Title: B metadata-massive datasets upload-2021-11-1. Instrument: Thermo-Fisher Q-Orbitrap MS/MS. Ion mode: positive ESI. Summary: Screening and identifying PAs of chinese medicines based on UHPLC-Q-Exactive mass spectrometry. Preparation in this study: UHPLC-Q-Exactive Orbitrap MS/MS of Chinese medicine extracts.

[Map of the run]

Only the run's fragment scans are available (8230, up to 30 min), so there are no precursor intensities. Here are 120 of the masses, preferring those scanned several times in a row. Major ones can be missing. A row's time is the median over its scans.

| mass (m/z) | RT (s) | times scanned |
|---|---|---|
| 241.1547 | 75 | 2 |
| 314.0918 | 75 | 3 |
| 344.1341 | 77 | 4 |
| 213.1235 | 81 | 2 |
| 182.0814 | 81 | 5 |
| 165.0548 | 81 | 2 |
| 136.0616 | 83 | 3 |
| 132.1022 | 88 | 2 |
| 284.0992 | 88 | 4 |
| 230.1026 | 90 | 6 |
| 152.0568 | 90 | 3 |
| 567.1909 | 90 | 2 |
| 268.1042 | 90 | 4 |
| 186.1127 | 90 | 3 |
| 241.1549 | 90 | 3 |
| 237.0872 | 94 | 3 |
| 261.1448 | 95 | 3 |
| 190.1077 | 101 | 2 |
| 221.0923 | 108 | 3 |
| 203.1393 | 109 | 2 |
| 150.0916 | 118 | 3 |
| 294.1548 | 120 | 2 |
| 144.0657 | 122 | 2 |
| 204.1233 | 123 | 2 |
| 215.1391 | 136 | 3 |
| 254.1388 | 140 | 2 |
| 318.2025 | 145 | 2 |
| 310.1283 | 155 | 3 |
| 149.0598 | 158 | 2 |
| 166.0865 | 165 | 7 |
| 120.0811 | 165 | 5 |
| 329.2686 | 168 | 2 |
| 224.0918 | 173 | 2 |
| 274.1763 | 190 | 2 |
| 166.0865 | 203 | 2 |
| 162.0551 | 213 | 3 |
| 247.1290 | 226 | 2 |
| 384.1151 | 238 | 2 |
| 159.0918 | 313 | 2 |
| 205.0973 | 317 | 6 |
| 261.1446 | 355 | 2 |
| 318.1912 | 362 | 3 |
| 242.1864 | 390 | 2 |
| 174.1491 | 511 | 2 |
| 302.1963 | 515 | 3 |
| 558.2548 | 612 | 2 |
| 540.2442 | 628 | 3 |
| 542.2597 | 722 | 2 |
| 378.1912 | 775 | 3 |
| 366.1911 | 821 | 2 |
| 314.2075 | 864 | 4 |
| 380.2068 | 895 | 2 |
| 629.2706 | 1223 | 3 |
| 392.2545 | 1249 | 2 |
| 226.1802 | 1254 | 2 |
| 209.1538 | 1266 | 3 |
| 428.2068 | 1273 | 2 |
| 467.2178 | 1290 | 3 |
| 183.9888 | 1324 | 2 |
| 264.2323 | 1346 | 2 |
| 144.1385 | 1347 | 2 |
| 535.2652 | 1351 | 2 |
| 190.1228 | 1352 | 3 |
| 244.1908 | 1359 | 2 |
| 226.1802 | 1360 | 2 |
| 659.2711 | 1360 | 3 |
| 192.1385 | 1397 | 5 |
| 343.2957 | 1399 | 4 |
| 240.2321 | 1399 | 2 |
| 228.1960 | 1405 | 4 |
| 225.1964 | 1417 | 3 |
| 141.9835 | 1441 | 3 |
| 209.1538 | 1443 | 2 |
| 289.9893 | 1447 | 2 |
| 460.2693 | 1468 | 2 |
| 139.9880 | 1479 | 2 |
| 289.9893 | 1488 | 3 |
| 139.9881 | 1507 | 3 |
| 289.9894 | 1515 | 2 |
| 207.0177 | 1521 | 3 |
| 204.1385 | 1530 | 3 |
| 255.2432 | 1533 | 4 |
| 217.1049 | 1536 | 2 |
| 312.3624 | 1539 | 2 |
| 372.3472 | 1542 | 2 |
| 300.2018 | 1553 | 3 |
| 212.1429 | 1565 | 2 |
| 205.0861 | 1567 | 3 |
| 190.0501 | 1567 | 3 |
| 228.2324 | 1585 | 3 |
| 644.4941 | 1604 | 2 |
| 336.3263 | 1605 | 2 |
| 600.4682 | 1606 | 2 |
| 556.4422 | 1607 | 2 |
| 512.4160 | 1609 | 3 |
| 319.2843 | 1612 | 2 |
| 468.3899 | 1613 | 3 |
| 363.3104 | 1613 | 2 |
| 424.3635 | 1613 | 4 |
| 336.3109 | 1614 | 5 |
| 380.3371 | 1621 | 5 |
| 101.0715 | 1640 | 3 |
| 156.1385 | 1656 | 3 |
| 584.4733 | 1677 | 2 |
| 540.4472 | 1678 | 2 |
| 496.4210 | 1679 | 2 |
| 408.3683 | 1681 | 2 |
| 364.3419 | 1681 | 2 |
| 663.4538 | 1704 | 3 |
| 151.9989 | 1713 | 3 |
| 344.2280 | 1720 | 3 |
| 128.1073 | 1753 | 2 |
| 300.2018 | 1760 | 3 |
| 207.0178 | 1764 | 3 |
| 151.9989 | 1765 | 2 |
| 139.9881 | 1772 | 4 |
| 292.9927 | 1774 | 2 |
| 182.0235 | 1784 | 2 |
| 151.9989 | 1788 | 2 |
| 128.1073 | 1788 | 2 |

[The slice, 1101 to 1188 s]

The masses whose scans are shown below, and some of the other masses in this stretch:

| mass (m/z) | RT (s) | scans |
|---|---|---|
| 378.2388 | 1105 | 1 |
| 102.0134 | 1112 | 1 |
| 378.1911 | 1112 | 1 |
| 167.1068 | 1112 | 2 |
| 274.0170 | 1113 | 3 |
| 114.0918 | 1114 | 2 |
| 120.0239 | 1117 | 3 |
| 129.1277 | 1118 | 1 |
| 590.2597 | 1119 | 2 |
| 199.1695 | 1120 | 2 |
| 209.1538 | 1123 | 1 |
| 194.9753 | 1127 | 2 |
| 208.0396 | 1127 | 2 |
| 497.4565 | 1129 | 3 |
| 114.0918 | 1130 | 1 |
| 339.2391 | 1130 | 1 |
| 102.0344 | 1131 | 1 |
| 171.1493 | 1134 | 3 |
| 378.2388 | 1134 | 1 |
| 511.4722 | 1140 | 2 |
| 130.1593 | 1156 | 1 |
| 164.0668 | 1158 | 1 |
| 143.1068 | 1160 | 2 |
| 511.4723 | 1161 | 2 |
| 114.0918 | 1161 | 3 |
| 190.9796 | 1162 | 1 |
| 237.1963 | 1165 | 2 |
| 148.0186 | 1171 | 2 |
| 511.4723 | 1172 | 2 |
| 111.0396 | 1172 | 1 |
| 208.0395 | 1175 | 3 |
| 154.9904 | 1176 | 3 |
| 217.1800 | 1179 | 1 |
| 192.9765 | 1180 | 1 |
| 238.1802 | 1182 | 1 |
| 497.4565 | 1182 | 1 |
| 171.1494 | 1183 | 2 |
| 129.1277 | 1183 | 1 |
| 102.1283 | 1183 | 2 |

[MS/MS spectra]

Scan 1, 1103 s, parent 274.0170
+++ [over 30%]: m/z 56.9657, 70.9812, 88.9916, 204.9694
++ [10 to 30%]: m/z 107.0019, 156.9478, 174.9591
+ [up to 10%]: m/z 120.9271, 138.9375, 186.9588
Likely inorganic or metal-containing ion. (p = 0.80)

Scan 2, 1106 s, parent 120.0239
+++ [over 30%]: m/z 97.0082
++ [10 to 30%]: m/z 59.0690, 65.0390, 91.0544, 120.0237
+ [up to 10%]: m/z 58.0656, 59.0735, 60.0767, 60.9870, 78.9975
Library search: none. Formula: undetermined.

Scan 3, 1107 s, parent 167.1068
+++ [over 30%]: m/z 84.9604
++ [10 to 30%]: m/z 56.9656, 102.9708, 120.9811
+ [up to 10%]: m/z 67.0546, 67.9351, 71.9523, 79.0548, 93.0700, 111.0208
Tentative composition C10H15O2+. This spectrum alone may not be enough to confirm it. Much of the strong signal is not assigned to this ion.

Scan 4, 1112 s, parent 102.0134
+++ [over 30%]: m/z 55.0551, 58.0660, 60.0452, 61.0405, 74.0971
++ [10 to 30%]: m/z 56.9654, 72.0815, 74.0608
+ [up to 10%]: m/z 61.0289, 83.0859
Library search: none. Formula: undetermined.

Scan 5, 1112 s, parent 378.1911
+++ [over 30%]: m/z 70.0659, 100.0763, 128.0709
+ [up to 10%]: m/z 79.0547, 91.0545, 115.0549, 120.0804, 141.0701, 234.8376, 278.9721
Ion C20H28NO6+, likely [M+H]+ of C20H27NO6; structure open. (p = 0.89). Class: Prenol lipids.
Annotated peaks:
  128.0709 C6H10NO2+
  120.0804 C8H10N+
  115.0549 C9H7+
  100.0763 C5H10NO+
  91.0545 C7H7+
  70.0659 C4H8N+

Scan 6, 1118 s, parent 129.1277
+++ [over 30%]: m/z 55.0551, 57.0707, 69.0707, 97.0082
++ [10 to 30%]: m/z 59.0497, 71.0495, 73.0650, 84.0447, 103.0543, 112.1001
Ion C8H17O+, likely [M+H]+ of C8H16O; structure open. (p = 0.96). Class: Organooxygen compounds.
Annotated peaks:
  73.0650 C4H9O+ loss of C4H8
  71.0495 C4H7O+ loss of C4H10
  69.0707 C5H9+ loss of C3H8O
  59.0497 C3H7O+ loss of C5H10
  57.0707 C4H9+ loss of C4H8O
  55.0551 C4H7+ loss of C4H10O
Chance of each structure for C8H16O [M+H]+:
  CC(C)=CCCC(C)O: 0.15
  2-Ethylhexanal, CCCCC(C=O)CC: 0.11
  1-Octen-3-ol, C=CC(O)CCCCC: 0.11
  3,5-dimethylhex-1-en-3-ol, C=CC(C)(O)CC(C)C: 0.05
  not listed: 0.58

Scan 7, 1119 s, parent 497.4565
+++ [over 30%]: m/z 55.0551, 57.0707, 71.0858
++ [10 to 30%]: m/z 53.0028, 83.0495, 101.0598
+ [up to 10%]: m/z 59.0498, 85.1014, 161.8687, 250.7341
Tentative composition C31H61O4+. (p = 0.81). Class: Fatty Acyls.
Annotated peaks:
  101.0598 C5H9O2+
  85.1014 C6H13+
  83.0495 C5H7O+
  71.0858 C5H11+
  59.0498 C3H7O+
  57.0707 C4H9+
  55.0551 C4H7+
  53.0028 C3HO+

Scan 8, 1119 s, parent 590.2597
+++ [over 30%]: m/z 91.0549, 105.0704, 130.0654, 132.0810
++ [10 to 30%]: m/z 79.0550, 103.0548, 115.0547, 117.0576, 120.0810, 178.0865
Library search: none. Formula candidates: C30H40NO11+, score 0.80. Under C30H40NO11+: fragments: 178.0865 C10H12NO2+, 115.0547 C9H7+, 105.0704 C8H9+, 103.0548 C8H7+, 91.0549 C7H7+, 79.0550 C6H7+.

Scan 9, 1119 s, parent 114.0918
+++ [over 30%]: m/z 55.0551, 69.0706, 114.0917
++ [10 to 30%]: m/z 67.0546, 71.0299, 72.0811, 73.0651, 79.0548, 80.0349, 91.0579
Ion formula C6H12NO+; adduct and structure open. (p = 0.99).
Annotated peaks:
  114.0917 precursor
  79.0548 C6H7+ loss of H2O + NH3
  73.0651 C4H9O+ loss of C2H3N
  72.0811 C4H10N+ loss of C2H2O
  69.0706 C5H9+ loss of CH3NO
  67.0546 C5H7+ loss of CH5NO
  55.0551 C4H7+ loss of C2H5NO

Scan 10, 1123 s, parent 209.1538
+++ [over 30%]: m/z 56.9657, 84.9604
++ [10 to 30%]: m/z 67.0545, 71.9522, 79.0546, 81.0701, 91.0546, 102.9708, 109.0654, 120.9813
Tentative composition C13H21O2+. Much of the strong signal is not assigned to this ion.

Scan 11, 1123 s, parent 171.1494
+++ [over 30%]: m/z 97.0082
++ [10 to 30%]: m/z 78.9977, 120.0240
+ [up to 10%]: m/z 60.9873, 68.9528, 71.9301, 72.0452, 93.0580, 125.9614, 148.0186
Tentative composition C9H19N2O+. This spectrum alone may not be enough to confirm it. Much of the strong signal is not assigned to this ion.

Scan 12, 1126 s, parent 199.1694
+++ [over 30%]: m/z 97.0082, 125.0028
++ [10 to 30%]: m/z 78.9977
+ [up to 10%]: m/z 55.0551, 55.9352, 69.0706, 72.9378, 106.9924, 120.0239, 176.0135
Tentative composition C12H23O2+. This spectrum alone may not be enough to confirm it. Much of the strong signal is not assigned to this ion.

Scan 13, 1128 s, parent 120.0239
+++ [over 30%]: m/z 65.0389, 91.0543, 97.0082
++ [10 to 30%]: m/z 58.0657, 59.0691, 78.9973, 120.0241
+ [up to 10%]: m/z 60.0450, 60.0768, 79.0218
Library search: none. Formula: undetermined. By mass alone: 60.0450 C2H6NO+.

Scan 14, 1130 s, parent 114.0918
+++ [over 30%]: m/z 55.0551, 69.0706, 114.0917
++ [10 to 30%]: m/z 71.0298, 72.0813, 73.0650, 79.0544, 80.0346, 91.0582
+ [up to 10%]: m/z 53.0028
Ion formula C6H12NO+; adduct and structure open. Possibly formed in the source. (p = 0.99).
Annotated peaks:
  114.0917 precursor
  79.0544 C6H7+ loss of H2O + NH3
  73.0650 C4H9O+ loss of C2H3N
  72.0813 C4H10N+ loss of C2H2O
  69.0706 C5H9+ loss of CH3NO
  55.0551 C4H7+ loss of C2H5NO
  53.0028 C3HO+

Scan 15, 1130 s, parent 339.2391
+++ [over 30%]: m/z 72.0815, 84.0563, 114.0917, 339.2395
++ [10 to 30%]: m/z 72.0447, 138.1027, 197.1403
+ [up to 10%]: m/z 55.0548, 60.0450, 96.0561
Ion C17H31N4O3+, likely [M+H]+ of C17H30N4O3; structure open. (p = 0.79).
Annotated peaks:
  339.2395 precursor
  197.1403 C9H17N4O+
  138.1027 C7H12N3+
  114.0917 C6H12NO+
  96.0561 C4H6N3+
  84.0563 C3H6N3+
  72.0815 C4H10N+
  72.0447 C3H6NO+
  60.0450 C2H6NO+
  55.0548 C4H7+
Chance of each structure for C17H30N4O3 [M+H]+:
  CC(=O)NCCCCN1CC(C(CCC=C(C)C)C(=O)O)N=C1N (in silico): 0.16
  not listed: 0.84

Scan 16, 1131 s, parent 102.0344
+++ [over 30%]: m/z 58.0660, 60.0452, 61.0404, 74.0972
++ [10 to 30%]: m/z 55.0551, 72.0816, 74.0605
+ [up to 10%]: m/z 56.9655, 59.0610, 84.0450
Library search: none. Formula: undetermined.

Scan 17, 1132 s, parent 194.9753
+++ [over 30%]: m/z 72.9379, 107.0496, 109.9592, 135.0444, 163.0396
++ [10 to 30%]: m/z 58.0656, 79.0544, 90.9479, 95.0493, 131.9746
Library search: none. Formula: undetermined.

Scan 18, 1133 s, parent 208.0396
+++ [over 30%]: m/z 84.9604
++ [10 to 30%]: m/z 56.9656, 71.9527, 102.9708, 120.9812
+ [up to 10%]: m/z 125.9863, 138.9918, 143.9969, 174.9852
Likely inorganic or metal-containing ion. (p = 0.80)

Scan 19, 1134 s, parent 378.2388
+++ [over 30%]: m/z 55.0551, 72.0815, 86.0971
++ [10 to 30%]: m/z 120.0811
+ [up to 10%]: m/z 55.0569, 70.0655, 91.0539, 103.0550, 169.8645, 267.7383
Ion C20H32N3O4+, likely [M+H]+ of C20H31N3O4; structure open. (p = 0.98). Class: Polypeptides.
Annotated peaks:
  120.0811 C8H10N+
  103.0550 C8H7+
  91.0539 C7H7+
  86.0971 C5H12N+
  72.0815 C4H10N+
  70.0655 C4H8N+
  55.0551 C4H7+
Chance of each structure for C20H31N3O4 [M+H]+:
  Ile-Val-Phe, CCC(C)C(N)C(=O)NC(C(=O)NC(Cc1ccccc1)C(=O)O)C(C)C: 0.25
  not listed: 0.75

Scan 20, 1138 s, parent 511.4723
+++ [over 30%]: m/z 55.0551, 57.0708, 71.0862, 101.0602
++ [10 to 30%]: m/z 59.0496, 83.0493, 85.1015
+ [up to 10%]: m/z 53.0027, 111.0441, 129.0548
Ion formula C32H63O4+; adduct and structure open. (p = 0.98). Class: Fatty Acyls.
Annotated peaks:
  129.0548 C6H9O3+
  111.0441 C6H7O2+
  101.0602 C5H9O2+
  85.1015 C6H13+
  83.0493 C5H7O+
  71.0862 C5H11+
  59.0496 C3H7O+
  57.0708 C4H9+
  55.0551 C4H7+
  53.0027 C3HO+

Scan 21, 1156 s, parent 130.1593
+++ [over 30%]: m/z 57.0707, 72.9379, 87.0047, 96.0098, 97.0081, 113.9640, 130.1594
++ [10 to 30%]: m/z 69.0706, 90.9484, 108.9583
Tentative composition C8H20N+. This spectrum alone may not be enough to confirm it. Much of the strong signal is not assigned to this ion.

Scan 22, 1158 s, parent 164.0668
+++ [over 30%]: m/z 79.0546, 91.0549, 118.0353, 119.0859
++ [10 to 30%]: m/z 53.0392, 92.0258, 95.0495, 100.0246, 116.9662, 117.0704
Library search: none. Formula: undetermined. By mass alone: 119.0859 C9H11+, 117.0704 C9H9+, 95.0495 C6H7O+, 91.0549 C7H7+, 79.0546 C6H7+. Commonly read as 91.0549 (benzyl or tropylium), though other structures fit.

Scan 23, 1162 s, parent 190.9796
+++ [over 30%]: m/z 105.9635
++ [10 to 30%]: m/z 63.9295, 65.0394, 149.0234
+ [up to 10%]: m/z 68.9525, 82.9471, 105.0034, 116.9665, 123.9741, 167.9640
Reads as calcium adduct ion (CaC3H7N2O3S+). (p = 0.53)

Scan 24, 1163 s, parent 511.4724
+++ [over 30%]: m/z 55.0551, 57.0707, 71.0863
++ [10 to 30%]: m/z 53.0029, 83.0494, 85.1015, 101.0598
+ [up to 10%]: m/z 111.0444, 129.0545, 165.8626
Ion formula C32H63O4+; adduct and structure open. (p = 0.98). Class: Fatty Acyls.
Annotated peaks:
  129.0545 C6H9O3+
  111.0444 C6H7O2+
  101.0598 C5H9O2+
  85.1015 C6H13+
  83.0494 C5H7O+
  71.0863 C5H11+
  57.0707 C4H9+
  55.0551 C4H7+
  53.0029 C3HO+

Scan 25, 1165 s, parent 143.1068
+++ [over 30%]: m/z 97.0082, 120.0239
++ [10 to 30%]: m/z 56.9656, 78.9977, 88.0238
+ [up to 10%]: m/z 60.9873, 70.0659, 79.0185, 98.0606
Tentative composition C8H15O2+. This spectrum alone may not be enough to confirm it. Much of the strong signal is not assigned to this ion.

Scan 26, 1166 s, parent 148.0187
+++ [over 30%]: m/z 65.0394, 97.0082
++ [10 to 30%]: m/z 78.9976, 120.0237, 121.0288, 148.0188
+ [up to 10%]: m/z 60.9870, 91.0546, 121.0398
Tentative composition C11H2N+. Possibly formed in the source.

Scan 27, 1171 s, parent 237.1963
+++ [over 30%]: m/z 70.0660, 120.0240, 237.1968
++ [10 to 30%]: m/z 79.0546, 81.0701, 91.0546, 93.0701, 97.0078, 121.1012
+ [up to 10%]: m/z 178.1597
Tentative composition C14H25N2O+. (p = 0.54).
Annotated peaks:
  237.1968 precursor
  178.1597 C12H20N+ loss of C2H5NO
  121.1012 C9H13+
  93.0701 C7H9+
  91.0546 C7H7+
  81.0701 C6H9+
  79.0546 C6H7+
  70.0660 C4H8N+

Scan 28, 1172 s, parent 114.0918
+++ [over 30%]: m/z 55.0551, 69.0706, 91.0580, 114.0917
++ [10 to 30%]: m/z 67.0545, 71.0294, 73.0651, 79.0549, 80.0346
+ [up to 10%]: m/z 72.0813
Ion formula C6H12NO+; adduct and structure open. (p = 0.99).
Annotated peaks:
  114.0917 precursor
  79.0549 C6H7+ loss of H2O + NH3
  73.0651 C4H9O+ loss of C2H3N
  72.0813 C4H10N+ loss of C2H2O
  69.0706 C5H9+ loss of CH3NO
  67.0545 C5H7+ loss of CH5NO
  55.0551 C4H7+ loss of C2H5NO

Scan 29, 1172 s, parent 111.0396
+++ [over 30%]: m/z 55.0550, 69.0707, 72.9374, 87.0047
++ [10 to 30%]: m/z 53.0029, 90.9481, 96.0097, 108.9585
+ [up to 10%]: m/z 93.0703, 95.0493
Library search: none. Formula: undetermined.

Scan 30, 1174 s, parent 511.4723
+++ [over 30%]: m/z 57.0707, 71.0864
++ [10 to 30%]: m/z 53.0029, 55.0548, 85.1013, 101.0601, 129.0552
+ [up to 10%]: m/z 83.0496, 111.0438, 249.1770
Ion formula C32H63O4+; adduct and structure open. (p = 0.98). Class: Fatty Acyls.
Annotated peaks:
  129.0552 C6H9O3+
  111.0438 C6H7O2+
  101.0601 C5H9O2+
  85.1013 C6H13+
  83.0496 C5H7O+
  71.0864 C5H11+
  57.0707 C4H9+
  55.0548 C4H7+
  53.0029 C3HO+

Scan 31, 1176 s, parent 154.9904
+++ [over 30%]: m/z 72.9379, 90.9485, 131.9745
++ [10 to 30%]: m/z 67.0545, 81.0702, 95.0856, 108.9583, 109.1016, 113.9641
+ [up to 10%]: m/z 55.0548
Reads as iron adduct ion (FeC4H7N2O+). (p = 0.95)

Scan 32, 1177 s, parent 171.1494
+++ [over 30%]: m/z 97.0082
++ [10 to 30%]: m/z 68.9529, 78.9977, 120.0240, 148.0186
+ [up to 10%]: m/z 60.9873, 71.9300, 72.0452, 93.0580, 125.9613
Tentative composition C9H19N2O+. This spectrum alone may not be enough to confirm it. Much of the strong signal is not assigned to this ion.

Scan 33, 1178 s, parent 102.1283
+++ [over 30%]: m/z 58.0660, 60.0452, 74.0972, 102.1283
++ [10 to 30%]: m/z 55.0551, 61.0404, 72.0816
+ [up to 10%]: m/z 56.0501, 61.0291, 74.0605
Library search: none. Formula: undetermined. Losses from the precursor: C2H4 to 74.0972.

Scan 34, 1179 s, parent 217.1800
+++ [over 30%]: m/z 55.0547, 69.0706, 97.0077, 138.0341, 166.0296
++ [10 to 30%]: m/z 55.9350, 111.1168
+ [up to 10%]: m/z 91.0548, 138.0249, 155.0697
Ion C12H25O3+, likely [M+H]+ of C12H24O3; structure open. (p = 0.94).
Annotated peaks:
  111.1168 C8H15+
  91.0548 C7H7+
  69.0706 C5H9+
  55.0547 C4H7+
Chance of each structure for C12H24O3 [M+H]+:
  CC(C)C(=O)OCC(C)(C)C(O)C(C)C: 0.07
  (1-hydroxy-2,2,4-trimethylpentan-3-yl) 2-methylpropanoate, CC(C)C(=O)OC(C(C)C)C(C)(C)CO: 0.04
  not listed: 0.89

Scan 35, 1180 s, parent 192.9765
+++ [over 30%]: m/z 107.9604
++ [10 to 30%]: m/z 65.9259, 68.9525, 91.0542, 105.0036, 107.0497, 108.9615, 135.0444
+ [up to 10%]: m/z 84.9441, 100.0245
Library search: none. Formula: undetermined.

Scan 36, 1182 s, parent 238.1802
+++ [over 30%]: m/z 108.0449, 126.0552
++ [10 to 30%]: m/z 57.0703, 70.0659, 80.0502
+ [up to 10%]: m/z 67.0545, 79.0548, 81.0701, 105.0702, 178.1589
Ion C14H24NO2+, likely [M+H]+ of C14H23NO2; structure open. (p = 0.96).
Annotated peaks:
  126.0552 C6H8NO2+
  108.0449 C6H6NO+
  105.0702 C8H9+
  80.0502 C5H6N+
  70.0659 C4H8N+
  67.0545 C5H7+
  57.0703 C4H9+

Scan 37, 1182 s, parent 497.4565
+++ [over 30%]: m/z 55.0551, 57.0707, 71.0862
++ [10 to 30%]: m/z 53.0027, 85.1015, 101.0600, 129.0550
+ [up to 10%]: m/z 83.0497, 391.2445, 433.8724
Tentative composition C31H61O4+. (p = 0.81). Class: Fatty Acyls.
Annotated peaks:
  129.0550 C6H9O3+
  101.0600 C5H9O2+
  85.1015 C6H13+
  83.0497 C5H7O+
  71.0862 C5H11+
  57.0707 C4H9+
  55.0551 C4H7+
  53.0027 C3HO+

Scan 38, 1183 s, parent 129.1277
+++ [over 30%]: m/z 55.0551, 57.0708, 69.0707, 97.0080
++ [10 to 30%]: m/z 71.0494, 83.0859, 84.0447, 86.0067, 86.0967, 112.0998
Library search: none. Formula: undetermined. Losses from the precursor: C2H6O to 83.0859. By mass alone: 86.0967 C5H12N+, 83.0859 C6H11+, 71.0494 C4H7O+. Commonly read as 86.0967 (leucine or isoleucine immonium), though other structures fit.

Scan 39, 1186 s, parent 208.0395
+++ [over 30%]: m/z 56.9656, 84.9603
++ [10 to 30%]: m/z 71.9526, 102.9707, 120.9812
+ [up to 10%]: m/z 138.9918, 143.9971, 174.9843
Likely inorganic or metal-containing ion. (p = 0.80)

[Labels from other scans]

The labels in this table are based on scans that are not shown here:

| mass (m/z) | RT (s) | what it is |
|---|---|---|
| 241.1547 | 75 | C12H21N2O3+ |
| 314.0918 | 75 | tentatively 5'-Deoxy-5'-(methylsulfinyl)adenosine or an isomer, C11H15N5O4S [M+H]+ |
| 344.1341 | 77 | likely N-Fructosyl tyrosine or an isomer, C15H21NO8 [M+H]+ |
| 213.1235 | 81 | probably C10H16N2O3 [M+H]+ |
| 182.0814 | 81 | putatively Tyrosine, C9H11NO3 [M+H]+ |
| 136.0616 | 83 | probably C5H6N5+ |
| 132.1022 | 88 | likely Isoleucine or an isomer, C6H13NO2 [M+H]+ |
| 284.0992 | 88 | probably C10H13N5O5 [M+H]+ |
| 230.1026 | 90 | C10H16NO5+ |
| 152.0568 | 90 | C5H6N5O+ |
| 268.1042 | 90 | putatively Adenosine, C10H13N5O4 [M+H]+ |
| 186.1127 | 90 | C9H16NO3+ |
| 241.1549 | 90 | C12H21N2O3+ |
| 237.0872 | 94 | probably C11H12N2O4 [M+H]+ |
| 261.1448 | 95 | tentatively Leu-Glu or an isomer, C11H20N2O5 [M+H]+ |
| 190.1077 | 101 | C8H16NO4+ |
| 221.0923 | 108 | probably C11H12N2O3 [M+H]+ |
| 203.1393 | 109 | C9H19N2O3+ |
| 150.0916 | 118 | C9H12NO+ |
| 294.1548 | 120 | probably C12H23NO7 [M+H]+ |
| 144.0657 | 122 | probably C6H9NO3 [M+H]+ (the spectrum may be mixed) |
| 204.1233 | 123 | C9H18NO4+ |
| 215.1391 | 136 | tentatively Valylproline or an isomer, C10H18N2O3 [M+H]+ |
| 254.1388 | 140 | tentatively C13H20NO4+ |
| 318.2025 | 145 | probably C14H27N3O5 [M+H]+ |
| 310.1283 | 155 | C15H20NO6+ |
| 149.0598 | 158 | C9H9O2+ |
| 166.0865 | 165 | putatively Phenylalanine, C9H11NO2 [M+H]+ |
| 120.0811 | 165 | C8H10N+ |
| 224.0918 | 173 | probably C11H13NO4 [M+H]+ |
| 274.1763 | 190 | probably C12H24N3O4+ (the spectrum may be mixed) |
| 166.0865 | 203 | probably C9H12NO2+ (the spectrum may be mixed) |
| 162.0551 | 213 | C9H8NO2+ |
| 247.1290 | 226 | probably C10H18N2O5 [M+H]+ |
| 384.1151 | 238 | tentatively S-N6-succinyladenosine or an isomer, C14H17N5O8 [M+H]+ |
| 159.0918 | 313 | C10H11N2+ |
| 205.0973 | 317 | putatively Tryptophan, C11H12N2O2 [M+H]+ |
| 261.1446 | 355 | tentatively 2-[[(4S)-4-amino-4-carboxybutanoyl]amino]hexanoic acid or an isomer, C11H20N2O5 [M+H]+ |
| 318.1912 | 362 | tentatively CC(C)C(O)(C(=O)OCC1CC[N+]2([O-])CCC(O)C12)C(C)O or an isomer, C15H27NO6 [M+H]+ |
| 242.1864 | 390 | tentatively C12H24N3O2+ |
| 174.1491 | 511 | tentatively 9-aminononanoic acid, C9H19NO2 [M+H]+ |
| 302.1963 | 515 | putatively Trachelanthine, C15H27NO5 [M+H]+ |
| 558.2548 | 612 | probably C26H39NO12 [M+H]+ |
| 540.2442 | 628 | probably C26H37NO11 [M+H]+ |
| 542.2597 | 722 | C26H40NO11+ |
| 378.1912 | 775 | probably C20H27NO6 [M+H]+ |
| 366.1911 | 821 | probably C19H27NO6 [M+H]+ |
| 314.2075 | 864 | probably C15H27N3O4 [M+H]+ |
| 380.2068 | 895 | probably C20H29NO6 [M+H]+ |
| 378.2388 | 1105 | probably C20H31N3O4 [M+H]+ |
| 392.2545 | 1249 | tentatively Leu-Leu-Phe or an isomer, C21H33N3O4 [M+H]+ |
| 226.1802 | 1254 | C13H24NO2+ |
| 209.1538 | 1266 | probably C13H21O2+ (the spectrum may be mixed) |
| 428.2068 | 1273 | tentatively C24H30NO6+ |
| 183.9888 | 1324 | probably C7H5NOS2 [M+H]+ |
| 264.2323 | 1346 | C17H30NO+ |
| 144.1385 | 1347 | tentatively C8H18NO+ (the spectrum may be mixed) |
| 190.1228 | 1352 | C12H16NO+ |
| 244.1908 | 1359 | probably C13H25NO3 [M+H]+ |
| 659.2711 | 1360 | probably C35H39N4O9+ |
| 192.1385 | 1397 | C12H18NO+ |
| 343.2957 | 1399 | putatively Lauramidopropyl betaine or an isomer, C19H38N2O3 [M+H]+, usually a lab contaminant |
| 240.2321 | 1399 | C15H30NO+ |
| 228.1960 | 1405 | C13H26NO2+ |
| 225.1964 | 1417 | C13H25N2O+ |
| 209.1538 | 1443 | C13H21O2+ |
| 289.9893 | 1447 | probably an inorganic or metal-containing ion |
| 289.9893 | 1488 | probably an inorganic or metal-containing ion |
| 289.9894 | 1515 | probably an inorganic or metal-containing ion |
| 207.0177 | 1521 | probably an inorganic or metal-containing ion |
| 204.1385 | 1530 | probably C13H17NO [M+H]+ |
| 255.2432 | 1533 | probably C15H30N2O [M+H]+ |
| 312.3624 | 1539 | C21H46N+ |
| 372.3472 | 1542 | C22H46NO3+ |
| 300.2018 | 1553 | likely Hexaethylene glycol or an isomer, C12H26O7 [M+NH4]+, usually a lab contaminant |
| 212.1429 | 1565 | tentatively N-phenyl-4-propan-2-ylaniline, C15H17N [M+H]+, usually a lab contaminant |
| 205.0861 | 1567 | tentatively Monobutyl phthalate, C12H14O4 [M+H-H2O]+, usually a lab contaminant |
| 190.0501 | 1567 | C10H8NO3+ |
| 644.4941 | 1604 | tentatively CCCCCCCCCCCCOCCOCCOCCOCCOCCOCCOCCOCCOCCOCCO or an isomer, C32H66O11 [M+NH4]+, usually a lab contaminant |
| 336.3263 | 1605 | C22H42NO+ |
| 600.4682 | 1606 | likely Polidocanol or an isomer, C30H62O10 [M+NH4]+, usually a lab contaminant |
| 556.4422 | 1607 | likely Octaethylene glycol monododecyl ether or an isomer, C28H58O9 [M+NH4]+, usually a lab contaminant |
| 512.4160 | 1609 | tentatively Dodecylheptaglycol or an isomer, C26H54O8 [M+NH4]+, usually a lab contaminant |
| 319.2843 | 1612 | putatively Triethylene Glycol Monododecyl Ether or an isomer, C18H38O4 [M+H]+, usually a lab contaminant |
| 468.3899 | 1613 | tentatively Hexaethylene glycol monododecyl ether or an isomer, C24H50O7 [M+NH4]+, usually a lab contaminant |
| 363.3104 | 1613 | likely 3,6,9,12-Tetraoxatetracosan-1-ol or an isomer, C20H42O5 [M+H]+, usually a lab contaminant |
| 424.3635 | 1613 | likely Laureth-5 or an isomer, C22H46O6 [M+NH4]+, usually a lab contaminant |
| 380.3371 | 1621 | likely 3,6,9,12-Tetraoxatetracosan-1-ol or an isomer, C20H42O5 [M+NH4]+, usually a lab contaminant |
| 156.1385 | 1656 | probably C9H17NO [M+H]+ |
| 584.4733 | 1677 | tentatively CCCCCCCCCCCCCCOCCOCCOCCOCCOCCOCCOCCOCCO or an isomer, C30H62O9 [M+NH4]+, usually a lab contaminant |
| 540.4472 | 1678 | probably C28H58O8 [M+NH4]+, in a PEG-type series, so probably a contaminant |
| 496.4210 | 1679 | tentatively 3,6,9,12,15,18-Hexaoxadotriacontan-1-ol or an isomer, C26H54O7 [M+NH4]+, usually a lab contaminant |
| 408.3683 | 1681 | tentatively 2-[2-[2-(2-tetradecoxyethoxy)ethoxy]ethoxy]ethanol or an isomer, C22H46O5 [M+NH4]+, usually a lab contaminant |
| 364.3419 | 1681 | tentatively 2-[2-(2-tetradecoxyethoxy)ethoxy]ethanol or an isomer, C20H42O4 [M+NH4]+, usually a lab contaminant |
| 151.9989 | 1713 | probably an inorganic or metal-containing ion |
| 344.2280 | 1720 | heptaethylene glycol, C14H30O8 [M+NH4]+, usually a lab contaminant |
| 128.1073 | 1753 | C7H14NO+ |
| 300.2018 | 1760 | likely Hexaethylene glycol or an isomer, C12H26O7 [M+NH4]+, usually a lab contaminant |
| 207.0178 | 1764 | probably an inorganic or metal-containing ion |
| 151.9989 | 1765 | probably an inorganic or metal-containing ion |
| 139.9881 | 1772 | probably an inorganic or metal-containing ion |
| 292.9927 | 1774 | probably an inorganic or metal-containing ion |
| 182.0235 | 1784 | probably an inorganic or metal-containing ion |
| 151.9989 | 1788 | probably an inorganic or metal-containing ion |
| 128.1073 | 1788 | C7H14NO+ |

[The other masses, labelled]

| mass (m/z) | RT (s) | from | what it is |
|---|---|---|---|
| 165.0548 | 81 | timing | probably [M+H-NH3]+ of the molecule that gives 182.0814 (putatively Tyrosine) |
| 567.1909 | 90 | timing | probably [2M+H]+ of the molecule that gives 284.0992 (C10H13N5O5) |
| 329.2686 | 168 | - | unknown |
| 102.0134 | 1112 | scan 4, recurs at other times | unknown (perhaps background, or a peak's tail) |
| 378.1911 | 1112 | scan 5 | probably C20H27NO6 [M+H]+ |
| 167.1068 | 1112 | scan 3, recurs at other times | tentatively C10H15O2+ (the spectrum may be mixed) (perhaps background, or a peak's tail) |
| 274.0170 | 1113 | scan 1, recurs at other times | probably an inorganic or metal-containing ion (perhaps background, or a peak's tail) |
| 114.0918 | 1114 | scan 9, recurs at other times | C6H12NO+ (perhaps background, or a peak's tail) |
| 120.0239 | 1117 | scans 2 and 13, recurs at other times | unknown (perhaps background, or a peak's tail) |
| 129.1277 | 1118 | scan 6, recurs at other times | probably C8H16O [M+H]+ (perhaps background, or a peak's tail) |
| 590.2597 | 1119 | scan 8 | unknown |
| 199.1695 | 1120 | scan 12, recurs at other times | tentatively C12H23O2+ (the spectrum may be mixed) (perhaps background, or a peak's tail) |
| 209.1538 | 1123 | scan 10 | tentatively C13H21O2+ (the spectrum may be mixed) |
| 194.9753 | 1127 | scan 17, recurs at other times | unknown (perhaps background, or a peak's tail) |
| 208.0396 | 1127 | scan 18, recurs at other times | probably an inorganic or metal-containing ion (perhaps background, or a peak's tail) |
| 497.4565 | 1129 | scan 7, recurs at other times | tentatively C31H61O4+ (perhaps background, or a peak's tail) |
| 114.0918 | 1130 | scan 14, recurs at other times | C6H12NO+ (perhaps background, or a peak's tail) |
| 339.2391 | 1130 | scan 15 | probably C17H30N4O3 [M+H]+ |
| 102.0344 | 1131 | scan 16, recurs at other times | unknown (perhaps background, or a peak's tail) |
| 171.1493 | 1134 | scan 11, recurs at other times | tentatively C9H19N2O+ (the spectrum may be mixed) (perhaps background, or a peak's tail) |
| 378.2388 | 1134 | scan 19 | probably C20H31N3O4 [M+H]+ |
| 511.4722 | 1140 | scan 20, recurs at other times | C32H63O4+ (perhaps background, or a peak's tail) |
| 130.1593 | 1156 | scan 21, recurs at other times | tentatively C8H20N+ (the spectrum may be mixed) (perhaps background, or a peak's tail) |
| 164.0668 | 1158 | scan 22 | unknown |
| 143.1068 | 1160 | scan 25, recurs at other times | tentatively C8H15O2+ (the spectrum may be mixed) (perhaps background, or a peak's tail) |
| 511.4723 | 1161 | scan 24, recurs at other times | C32H63O4+ (perhaps background, or a peak's tail) |
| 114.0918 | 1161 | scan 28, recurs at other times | C6H12NO+ (perhaps background, or a peak's tail) |
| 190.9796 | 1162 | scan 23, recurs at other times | probably a calcium adduct ion (perhaps background, or a peak's tail) |
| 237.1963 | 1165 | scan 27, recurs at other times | tentatively C14H25N2O+ (perhaps background, or a peak's tail) |
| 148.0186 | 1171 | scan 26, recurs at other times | tentatively C11H2N+ (perhaps background, or a peak's tail) |
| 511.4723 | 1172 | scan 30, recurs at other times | C32H63O4+ (perhaps background, or a peak's tail) |
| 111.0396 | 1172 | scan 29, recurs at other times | unknown (perhaps background, or a peak's tail) |
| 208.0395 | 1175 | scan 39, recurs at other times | probably an inorganic or metal-containing ion (perhaps background, or a peak's tail) |
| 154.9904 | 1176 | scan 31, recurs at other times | probably an iron adduct ion (perhaps background, or a peak's tail) |
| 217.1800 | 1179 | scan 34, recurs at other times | probably C12H24O3 [M+H]+ (perhaps background, or a peak's tail) |
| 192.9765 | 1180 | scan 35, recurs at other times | unknown (perhaps background, or a peak's tail) |
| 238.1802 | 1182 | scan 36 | probably C14H23NO2 [M+H]+ |
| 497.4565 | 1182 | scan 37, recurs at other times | tentatively C31H61O4+ (perhaps background, or a peak's tail) |
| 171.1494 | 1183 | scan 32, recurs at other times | tentatively C9H19N2O+ (the spectrum may be mixed) (perhaps background, or a peak's tail) |
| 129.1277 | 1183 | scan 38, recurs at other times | unknown (perhaps background, or a peak's tail) |
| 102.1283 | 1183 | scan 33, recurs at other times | unknown (perhaps background, or a peak's tail) |
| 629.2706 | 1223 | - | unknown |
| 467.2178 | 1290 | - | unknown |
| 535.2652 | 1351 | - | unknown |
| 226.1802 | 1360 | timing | probably [M+H-H2O]+ of the molecule that gives 244.1908 (C13H25NO3) |
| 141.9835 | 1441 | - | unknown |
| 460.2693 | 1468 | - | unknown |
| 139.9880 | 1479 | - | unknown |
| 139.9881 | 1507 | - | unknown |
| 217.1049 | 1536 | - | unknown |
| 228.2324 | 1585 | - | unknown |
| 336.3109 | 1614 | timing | probably [M+NH4]+ of the molecule that gives 319.2843 (putatively Triethylene Glycol Monododecyl Ether or an isomer), usually a lab contaminant |
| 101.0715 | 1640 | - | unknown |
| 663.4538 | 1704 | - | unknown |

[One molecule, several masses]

- At 81 s, 2 masses probably come from one molecule, putatively Tyrosine (C9H11NO3): 182.0814 [M+H]+ and 165.0548 [M+H-NH3]+.
- At 88 s, 2 masses probably come from one molecule, C10H13N5O5: 284.0992 [M+H]+ and 567.1909 [2M+H]+.
- At 1359 s, 2 masses probably come from one molecule, C13H25NO3: 244.1908 [M+H]+ and 226.1802 [M+H-H2O]+.
- At 1612 s, 2 masses probably come from one molecule, putatively Triethylene Glycol Monododecyl Ether or an isomer (C18H38O4), usually a lab contaminant: 319.2843 [M+H]+ and 336.3109 [M+NH4]+.